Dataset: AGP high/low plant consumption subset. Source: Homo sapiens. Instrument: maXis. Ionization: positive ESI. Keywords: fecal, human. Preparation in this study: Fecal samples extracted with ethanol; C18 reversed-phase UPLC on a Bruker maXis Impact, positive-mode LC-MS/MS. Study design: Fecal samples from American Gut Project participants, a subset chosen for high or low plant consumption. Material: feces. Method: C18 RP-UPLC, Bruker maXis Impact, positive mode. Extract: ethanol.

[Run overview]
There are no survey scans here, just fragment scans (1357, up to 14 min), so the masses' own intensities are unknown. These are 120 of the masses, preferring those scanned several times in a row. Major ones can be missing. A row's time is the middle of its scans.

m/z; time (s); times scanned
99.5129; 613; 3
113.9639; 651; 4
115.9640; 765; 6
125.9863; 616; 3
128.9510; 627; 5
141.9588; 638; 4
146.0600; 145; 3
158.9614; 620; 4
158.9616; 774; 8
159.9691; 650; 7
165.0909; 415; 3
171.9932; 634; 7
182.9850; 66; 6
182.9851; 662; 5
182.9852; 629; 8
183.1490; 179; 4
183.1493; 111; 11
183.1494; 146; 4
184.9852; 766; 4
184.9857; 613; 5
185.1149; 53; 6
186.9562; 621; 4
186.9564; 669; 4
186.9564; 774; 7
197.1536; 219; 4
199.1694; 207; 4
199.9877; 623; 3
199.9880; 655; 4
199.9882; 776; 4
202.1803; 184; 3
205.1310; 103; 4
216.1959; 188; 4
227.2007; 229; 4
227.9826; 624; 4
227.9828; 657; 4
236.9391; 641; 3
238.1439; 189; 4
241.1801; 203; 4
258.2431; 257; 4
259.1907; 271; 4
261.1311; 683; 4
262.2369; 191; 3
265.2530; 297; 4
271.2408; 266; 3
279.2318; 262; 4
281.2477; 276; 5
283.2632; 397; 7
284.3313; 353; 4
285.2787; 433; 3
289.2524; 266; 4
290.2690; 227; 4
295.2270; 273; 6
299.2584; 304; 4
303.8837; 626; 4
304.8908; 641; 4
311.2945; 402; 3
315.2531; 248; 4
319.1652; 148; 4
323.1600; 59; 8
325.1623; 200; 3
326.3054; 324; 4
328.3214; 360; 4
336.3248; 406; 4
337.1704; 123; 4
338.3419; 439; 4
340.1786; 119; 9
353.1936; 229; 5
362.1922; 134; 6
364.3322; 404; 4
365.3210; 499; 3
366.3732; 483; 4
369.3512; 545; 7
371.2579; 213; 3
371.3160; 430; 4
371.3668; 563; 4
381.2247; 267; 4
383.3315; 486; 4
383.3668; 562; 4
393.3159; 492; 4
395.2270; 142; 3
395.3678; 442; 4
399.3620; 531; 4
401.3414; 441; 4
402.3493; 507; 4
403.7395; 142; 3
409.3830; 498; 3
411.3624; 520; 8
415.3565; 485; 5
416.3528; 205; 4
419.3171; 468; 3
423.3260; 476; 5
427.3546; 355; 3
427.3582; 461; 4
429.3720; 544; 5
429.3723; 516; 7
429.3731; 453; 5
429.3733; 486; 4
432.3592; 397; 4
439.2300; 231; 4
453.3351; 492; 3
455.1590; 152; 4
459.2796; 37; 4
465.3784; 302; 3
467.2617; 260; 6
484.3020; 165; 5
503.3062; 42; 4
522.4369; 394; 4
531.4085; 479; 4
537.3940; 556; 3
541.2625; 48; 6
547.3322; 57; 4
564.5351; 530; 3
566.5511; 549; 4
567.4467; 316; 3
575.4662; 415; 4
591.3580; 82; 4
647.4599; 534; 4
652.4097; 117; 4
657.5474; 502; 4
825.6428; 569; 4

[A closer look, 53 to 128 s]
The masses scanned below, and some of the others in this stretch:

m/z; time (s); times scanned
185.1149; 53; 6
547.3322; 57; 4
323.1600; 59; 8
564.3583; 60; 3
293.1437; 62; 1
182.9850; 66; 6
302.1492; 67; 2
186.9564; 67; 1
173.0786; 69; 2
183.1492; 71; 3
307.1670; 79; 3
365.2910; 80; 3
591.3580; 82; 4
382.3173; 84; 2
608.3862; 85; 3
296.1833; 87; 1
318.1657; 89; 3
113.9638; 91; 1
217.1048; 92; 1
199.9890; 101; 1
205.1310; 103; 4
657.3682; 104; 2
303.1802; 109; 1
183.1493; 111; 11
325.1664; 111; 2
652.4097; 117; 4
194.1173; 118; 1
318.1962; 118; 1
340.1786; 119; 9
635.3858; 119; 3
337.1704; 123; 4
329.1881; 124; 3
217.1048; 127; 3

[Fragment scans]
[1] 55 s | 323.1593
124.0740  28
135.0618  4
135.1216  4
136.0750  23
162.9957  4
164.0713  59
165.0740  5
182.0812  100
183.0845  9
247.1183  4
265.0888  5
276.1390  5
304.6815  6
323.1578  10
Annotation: Ion formula probably C16H23N2O5+. This spectrum alone may not be enough to confirm it. Confidence 0.58.

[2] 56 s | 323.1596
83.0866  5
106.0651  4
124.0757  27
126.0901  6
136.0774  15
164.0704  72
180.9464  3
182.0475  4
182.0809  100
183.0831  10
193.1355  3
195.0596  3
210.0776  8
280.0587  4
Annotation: Ion formula probably C16H23N2O5+. This spectrum alone may not be enough to confirm it. Confidence 0.63.

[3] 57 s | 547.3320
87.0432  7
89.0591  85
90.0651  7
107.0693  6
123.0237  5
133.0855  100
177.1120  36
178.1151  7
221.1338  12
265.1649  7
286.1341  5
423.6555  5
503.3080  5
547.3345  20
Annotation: Peaks explained: 133.0855 C6H13O3+, 89.0591 C4H9O2+. [M+H]+ of C24H50O13; best candidate, uncertain: dodecaethylene glycol, OCCOCCOCCOCCOCCOCCOCCOCCOCCOCCOCCOCCO. Confidence 0.67.
Structure candidates for C24H50O13 [M+H]+, most likely first: dodecaethylene glycol, OCCOCCOCCOCCOCCOCCOCCOCCOCCOCCOCCOCCO, p=0.67; none of these, p=0.33

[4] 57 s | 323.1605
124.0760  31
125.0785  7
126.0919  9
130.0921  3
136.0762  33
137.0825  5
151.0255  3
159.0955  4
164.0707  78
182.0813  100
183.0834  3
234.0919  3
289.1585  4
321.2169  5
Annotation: Fragment formulas: 182.0813 C9H12NO3+, 164.0707 C9H10NO2+, 136.0762 C8H10NO+. Ion formula probably C16H23N2O5+. Confidence 0.51.

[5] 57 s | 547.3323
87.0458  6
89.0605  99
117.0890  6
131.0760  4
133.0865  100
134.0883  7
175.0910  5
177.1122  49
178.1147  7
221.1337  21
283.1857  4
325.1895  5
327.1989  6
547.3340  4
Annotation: [M+H]+ of C24H50O13, probably dodecaethylene glycol, OCCOCCOCCOCCOCCOCCOCCOCCOCCOCCOCCOCCO. This scan alone may not settle the call. Confidence 0.77.
Structure candidates for C24H50O13 [M+H]+, most likely first: dodecaethylene glycol, OCCOCCOCCOCCOCCOCCOCCOCCOCCOCCOCCOCCO, p=0.77; OCCOCCOCCOCCOCCOCCCCOCCOCCOCCOCCOCCOO, p=0.07; none of these, p=0.16

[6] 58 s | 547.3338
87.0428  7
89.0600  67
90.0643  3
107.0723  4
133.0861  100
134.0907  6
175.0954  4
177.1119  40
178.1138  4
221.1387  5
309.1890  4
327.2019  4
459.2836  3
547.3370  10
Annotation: Assigned ions: 133.0861 C6H13O3+, 89.0600 C4H9O2+. [M+H]+ of C24H50O13; best candidate, uncertain: dodecaethylene glycol, OCCOCCOCCOCCOCCOCCOCCOCCOCCOCCOCCOCCO. Confidence 0.69.
Structure candidates for C24H50O13 [M+H]+, most likely first: dodecaethylene glycol, OCCOCCOCCOCCOCCOCCOCCOCCOCCOCCOCCOCCO, p=0.69; none of these, p=0.31

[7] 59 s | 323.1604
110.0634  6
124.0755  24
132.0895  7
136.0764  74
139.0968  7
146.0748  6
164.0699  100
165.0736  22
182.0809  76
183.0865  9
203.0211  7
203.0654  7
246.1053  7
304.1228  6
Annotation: Ion formula probably C16H23N2O5+. This spectrum alone may not be enough to confirm it. Confidence 0.62.

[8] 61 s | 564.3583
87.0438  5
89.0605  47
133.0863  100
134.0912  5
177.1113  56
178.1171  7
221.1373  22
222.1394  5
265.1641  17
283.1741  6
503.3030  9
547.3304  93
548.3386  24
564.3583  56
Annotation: Appears at about the same time as scan 5, and together they fit one molecule, C24H50O13, as [M+H]+ there and [M+NH4]+ here. Assigned product ions: 547.3304 C24H51O13+, 133.0863 C6H13O3+. dodecaethylene glycol, OCCOCCOCCOCCOCCOCCOCCOCCOCCOCCOCCOCCO or a close isomer (C24H50O13, [M+NH4]+). Confidence 0.95. Class: Organooxygen compounds.
Structure candidates for C24H50O13 [M+NH4]+, most likely first: dodecaethylene glycol, OCCOCCOCCOCCOCCOCCOCCOCCOCCOCCOCCOCCO, p=0.48; none of these, p=0.52

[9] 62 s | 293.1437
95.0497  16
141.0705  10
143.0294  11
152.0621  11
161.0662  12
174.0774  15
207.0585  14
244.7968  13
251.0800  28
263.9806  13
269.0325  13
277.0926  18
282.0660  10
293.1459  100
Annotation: Small ions: 141.0705 C11H9+, 95.0497 C6H7O+. Formula: undetermined. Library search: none.

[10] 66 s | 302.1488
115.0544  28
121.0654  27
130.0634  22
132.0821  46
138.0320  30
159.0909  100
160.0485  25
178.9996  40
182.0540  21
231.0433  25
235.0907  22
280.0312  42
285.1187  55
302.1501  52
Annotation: Assigned product ions: 159.0909 C10H11N2+, 121.0654 C8H9O+, 115.0544 C9H7+. Ion formula probably C16H20N3O3+. Some main peaks are unassigned, so the spectrum may be mixed.

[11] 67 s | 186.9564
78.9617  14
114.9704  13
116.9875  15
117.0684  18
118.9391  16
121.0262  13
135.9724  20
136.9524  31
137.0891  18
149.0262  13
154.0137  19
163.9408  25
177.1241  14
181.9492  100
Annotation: Reads as inorganic or metal-containing ion. Confidence 0.65.

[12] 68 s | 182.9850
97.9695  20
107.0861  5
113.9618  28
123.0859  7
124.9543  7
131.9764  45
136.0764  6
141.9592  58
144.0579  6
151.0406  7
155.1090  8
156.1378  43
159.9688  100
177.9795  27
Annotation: Reads as inorganic or metal-containing ion. Confidence 0.80.

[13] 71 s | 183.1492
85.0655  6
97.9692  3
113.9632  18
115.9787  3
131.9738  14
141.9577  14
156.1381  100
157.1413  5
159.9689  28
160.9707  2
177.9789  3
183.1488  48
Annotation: Fragment formulas: 156.1381 C9H18NO+, 85.0655 C5H9O+. Ion C10H19N2O+, likely [M+H]+ of C10H18N2O; structure open. Confidence 0.92.

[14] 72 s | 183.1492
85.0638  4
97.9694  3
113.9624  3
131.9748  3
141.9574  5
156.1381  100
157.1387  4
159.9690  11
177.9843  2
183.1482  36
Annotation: Mass differences fit HCN to 156.1381. Ion C10H19N2O+, likely [M+H]+ of C10H18N2O; structure open. This scan alone may not settle the call. Confidence 0.86.

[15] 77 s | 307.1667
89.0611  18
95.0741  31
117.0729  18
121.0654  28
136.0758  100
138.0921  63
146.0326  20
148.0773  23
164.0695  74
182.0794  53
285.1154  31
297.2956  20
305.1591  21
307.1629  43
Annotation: Small ions: 138.0921 C8H12NO+, 136.0758 C8H10NO+, 121.0654 C8H9O+. Formula: undetermined. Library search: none.

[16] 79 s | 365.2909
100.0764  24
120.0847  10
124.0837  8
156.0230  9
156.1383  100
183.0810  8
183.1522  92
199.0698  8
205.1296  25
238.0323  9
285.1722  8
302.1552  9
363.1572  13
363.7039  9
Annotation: Fragment formulas: 156.1383 C9H18NO+, 100.0764 C5H10NO+. Ion formula probably C20H37N4O2+.

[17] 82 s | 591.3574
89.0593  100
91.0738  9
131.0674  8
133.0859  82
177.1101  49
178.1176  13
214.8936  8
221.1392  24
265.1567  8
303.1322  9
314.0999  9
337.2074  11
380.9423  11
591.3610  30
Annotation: Fragment formulas: 221.1392 C10H21O5+, 133.0859 C6H13O3+, 89.0593 C4H9O2+. [M+H]+ of C26H54O14, probably HO-PEG13-OH, OCCOCCOCCOCCOCCOCCOCCOCCOCCOCCOCCOCCOCCO. Confidence 0.85. Class: Organooxygen compounds.
Structure candidates for C26H54O14 [M+H]+, most likely first: HO-PEG13-OH, OCCOCCOCCOCCOCCOCCOCCOCCOCCOCCOCCOCCOCCO, p=0.85; none of these, p=0.15

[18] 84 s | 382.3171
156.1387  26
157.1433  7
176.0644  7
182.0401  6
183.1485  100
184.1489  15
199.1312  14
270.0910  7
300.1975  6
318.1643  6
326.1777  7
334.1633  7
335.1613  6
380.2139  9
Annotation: Ion formula probably C20H40N5O2+. Another ion of the same compound would help confirm this. Confidence 0.53.

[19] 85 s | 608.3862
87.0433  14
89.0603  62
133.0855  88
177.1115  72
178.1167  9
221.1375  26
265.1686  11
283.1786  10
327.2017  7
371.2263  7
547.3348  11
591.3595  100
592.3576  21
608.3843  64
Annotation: Comes out with scan 17, and together they fit one molecule, C26H54O14, as [M+H]+ there and [M+NH4]+ here. Assigned ions: 591.3595 C26H55O14+, 133.0855 C6H13O3+. HO-PEG13-OH, OCCOCCOCCOCCOCCOCCOCCOCCOCCOCCOCCOCCOCCO or a close isomer (C26H54O14, [M+NH4]+). Confidence 0.92. Class: Organooxygen compounds.
Structure candidates for C26H54O14 [M+NH4]+, most likely first: HO-PEG13-OH, OCCOCCOCCOCCOCCOCCOCCOCCOCCOCCOCCOCCOCCO, p=0.42; none of these, p=0.58

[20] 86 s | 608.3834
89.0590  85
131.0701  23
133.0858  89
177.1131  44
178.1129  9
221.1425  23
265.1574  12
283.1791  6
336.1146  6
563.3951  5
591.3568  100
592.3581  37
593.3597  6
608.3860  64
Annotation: Elutes with scan 17, and the two masses fit one molecule, C26H54O14, as [M+H]+ there and [M+NH4]+ here. Mass differences fit NH3 to 591.3568. Fragment formulas: 591.3568 C26H55O14+, 133.0858 C6H13O3+. Likely HO-PEG13-OH, OCCOCCOCCOCCOCCOCCOCCOCCOCCOCCOCCOCCOCCO or a close isomer (C26H54O14, [M+NH4]+). Confidence 0.90. Class: Organooxygen compounds.
Structure candidates for C26H54O14 [M+NH4]+, most likely first: HO-PEG13-OH, OCCOCCOCCOCCOCCOCCOCCOCCOCCOCCOCCOCCOCCO, p=0.41; none of these, p=0.59

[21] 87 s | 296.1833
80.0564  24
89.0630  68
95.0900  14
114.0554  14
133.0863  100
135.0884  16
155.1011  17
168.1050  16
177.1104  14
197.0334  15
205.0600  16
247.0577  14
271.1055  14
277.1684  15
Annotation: Small ions: 133.0863 C6H13O3+, 114.0554 C5H8NO2+. Formula: undetermined. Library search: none.

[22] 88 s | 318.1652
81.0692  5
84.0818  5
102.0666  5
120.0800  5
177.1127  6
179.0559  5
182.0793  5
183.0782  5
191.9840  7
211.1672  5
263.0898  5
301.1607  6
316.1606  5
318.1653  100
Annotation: Ion formula probably C13H24N3O6+. This spectrum alone may not be enough to confirm it.

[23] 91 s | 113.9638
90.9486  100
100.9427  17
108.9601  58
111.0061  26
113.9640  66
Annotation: Reads as inorganic or metal-containing ion. Confidence 0.65.

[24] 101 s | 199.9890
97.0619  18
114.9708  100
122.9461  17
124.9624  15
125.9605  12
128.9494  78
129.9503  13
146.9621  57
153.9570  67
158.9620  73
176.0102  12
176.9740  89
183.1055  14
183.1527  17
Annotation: Reads as inorganic or metal-containing ion. Confidence 0.80.

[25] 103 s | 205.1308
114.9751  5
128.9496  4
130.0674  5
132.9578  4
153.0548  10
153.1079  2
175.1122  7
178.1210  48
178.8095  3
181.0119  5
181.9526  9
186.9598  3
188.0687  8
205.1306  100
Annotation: Mass differences fit HCN to 178.1210. Composition C10H18N2NaO+; not identified further. Another ion of the same compound would help confirm this.

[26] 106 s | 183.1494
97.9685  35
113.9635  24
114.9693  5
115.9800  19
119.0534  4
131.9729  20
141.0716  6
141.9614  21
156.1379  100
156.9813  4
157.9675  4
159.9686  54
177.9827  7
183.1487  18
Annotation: Mass differences fit HCN to 156.1379. Ion C10H19N2O+, likely [M+H]+ of C10H18N2O; structure open. Some main peaks are unassigned, so the spectrum may be mixed.

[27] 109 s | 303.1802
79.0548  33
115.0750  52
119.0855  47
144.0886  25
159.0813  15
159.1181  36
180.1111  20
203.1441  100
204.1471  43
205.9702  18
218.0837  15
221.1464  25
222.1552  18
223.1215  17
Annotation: Assigned ions: 203.1441 C14H19O+, 119.0855 C9H11+, 115.0750 C6H11O2+, 79.0548 C6H7+. Ion formula probably C15H27O6+. Some main peaks are unassigned, so the spectrum may be mixed.

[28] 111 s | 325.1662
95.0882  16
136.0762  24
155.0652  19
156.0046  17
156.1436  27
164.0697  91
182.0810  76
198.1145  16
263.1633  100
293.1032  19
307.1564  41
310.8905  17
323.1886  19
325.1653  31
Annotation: Mass differences fit H2O to 307.1564. Peaks explained: 307.1564 C18H19N4O+, 136.0762 C8H10NO+. Ion formula probably C18H21N4O2+.

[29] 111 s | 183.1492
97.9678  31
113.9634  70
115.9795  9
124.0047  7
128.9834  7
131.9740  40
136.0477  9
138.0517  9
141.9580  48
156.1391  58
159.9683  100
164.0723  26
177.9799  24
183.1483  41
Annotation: Mass differences fit HCN to 156.1391. Ion formula probably C10H19N2O+. This spectrum alone may not be enough to confirm it. Some main peaks are unassigned, so the spectrum may be mixed.

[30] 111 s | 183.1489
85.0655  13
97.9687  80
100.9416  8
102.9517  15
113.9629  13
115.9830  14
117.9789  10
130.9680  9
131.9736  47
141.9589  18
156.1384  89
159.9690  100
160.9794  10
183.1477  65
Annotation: Mass differences fit HCN to 156.1384. Small ions: 156.1384 C9H18NO+, 85.0655 C5H9O+. Formula: undetermined. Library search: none.

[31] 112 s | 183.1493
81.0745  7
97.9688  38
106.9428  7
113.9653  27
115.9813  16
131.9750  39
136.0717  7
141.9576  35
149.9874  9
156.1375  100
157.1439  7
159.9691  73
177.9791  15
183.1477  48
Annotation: Ion formula probably C10H19N2O+. This spectrum alone may not be enough to confirm it. Some main peaks are unassigned, so the spectrum may be mixed.

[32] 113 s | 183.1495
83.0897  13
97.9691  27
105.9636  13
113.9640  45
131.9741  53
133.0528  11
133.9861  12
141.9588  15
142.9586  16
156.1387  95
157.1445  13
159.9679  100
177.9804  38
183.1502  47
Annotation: Mass differences fit HCN to 156.1387. Ion C10H19N2O+, likely [M+H]+ of C10H18N2O; structure open. Some main peaks are unassigned, so the spectrum may be mixed.

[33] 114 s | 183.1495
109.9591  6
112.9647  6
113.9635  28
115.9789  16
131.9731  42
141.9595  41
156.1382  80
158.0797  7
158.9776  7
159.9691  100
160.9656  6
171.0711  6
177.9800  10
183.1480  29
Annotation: Mass differences fit HCN to 156.1382. Ion C10H19N2O+, likely [M+H]+ of C10H18N2O; structure open. Some main peaks are unassigned, so the spectrum may be mixed.

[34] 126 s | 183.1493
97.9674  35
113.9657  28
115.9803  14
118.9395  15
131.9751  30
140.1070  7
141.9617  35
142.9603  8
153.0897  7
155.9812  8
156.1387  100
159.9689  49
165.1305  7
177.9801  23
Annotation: Mass differences fit HCN to 156.1387. Fragment formulas: 156.1387 C9H18NO+, 140.1070 C8H14NO+. Ion C10H19N2O+, likely [M+H]+ of C10H18N2O; structure open. Some main peaks are unassigned, so the spectrum may be mixed.

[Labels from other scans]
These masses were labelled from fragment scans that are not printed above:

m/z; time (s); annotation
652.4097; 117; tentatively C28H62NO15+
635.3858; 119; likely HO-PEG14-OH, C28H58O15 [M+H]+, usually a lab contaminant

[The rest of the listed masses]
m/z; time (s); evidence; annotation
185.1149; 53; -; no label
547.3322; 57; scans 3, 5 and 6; likely dodecaethylene glycol, C24H50O13 [M+H]+, usually a lab contaminant
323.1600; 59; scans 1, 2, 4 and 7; tentatively C16H23N2O5+
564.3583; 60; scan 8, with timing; probably [M+NH4]+ of the molecule that gives 547.3322 (likely dodecaethylene glycol), usually a lab contaminant
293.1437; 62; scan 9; no label
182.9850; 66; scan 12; probably an inorganic or metal-containing ion
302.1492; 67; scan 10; tentatively C16H20N3O3+ (the spectrum may be mixed)
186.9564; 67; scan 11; probably an inorganic or metal-containing ion
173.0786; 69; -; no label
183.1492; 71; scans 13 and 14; probably C10H18N2O [M+H]+
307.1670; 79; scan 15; no label
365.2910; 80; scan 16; tentatively C20H37N4O2+
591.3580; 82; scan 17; likely HO-PEG13-OH, C26H54O14 [M+H]+, usually a lab contaminant
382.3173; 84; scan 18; tentatively C20H40N5O2+
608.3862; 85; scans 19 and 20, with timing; probably [M+NH4]+ of the molecule that gives 591.3580 (likely HO-PEG13-OH), usually a lab contaminant
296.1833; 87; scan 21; no label
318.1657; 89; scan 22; tentatively C13H24N3O6+
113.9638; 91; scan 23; probably an inorganic or metal-containing ion
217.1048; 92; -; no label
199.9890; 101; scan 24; probably an inorganic or metal-containing ion
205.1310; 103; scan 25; probably C10H18N2NaO+
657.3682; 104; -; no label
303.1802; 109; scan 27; tentatively C15H27O6+ (the spectrum may be mixed)
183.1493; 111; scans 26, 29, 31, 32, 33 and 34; probably C10H18N2O [M+H]+ (the spectrum may be mixed)
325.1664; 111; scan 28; tentatively C18H21N4O2+
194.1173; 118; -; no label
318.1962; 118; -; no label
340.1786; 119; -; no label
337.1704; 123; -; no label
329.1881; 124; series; likely a PEG-type polymer or detergent, one of a series with steps of C2H4O
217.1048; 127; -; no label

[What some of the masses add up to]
- At 57 s, 2 masses probably come from one molecule, likely dodecaethylene glycol (C24H50O13), usually a lab contaminant: 547.3322 [M+H]+ and 564.3583 [M+NH4]+.
- At 82 s, 2 masses probably come from one molecule, likely HO-PEG13-OH (C26H54O14), usually a lab contaminant: 591.3580 [M+H]+ and 608.3862 [M+NH4]+.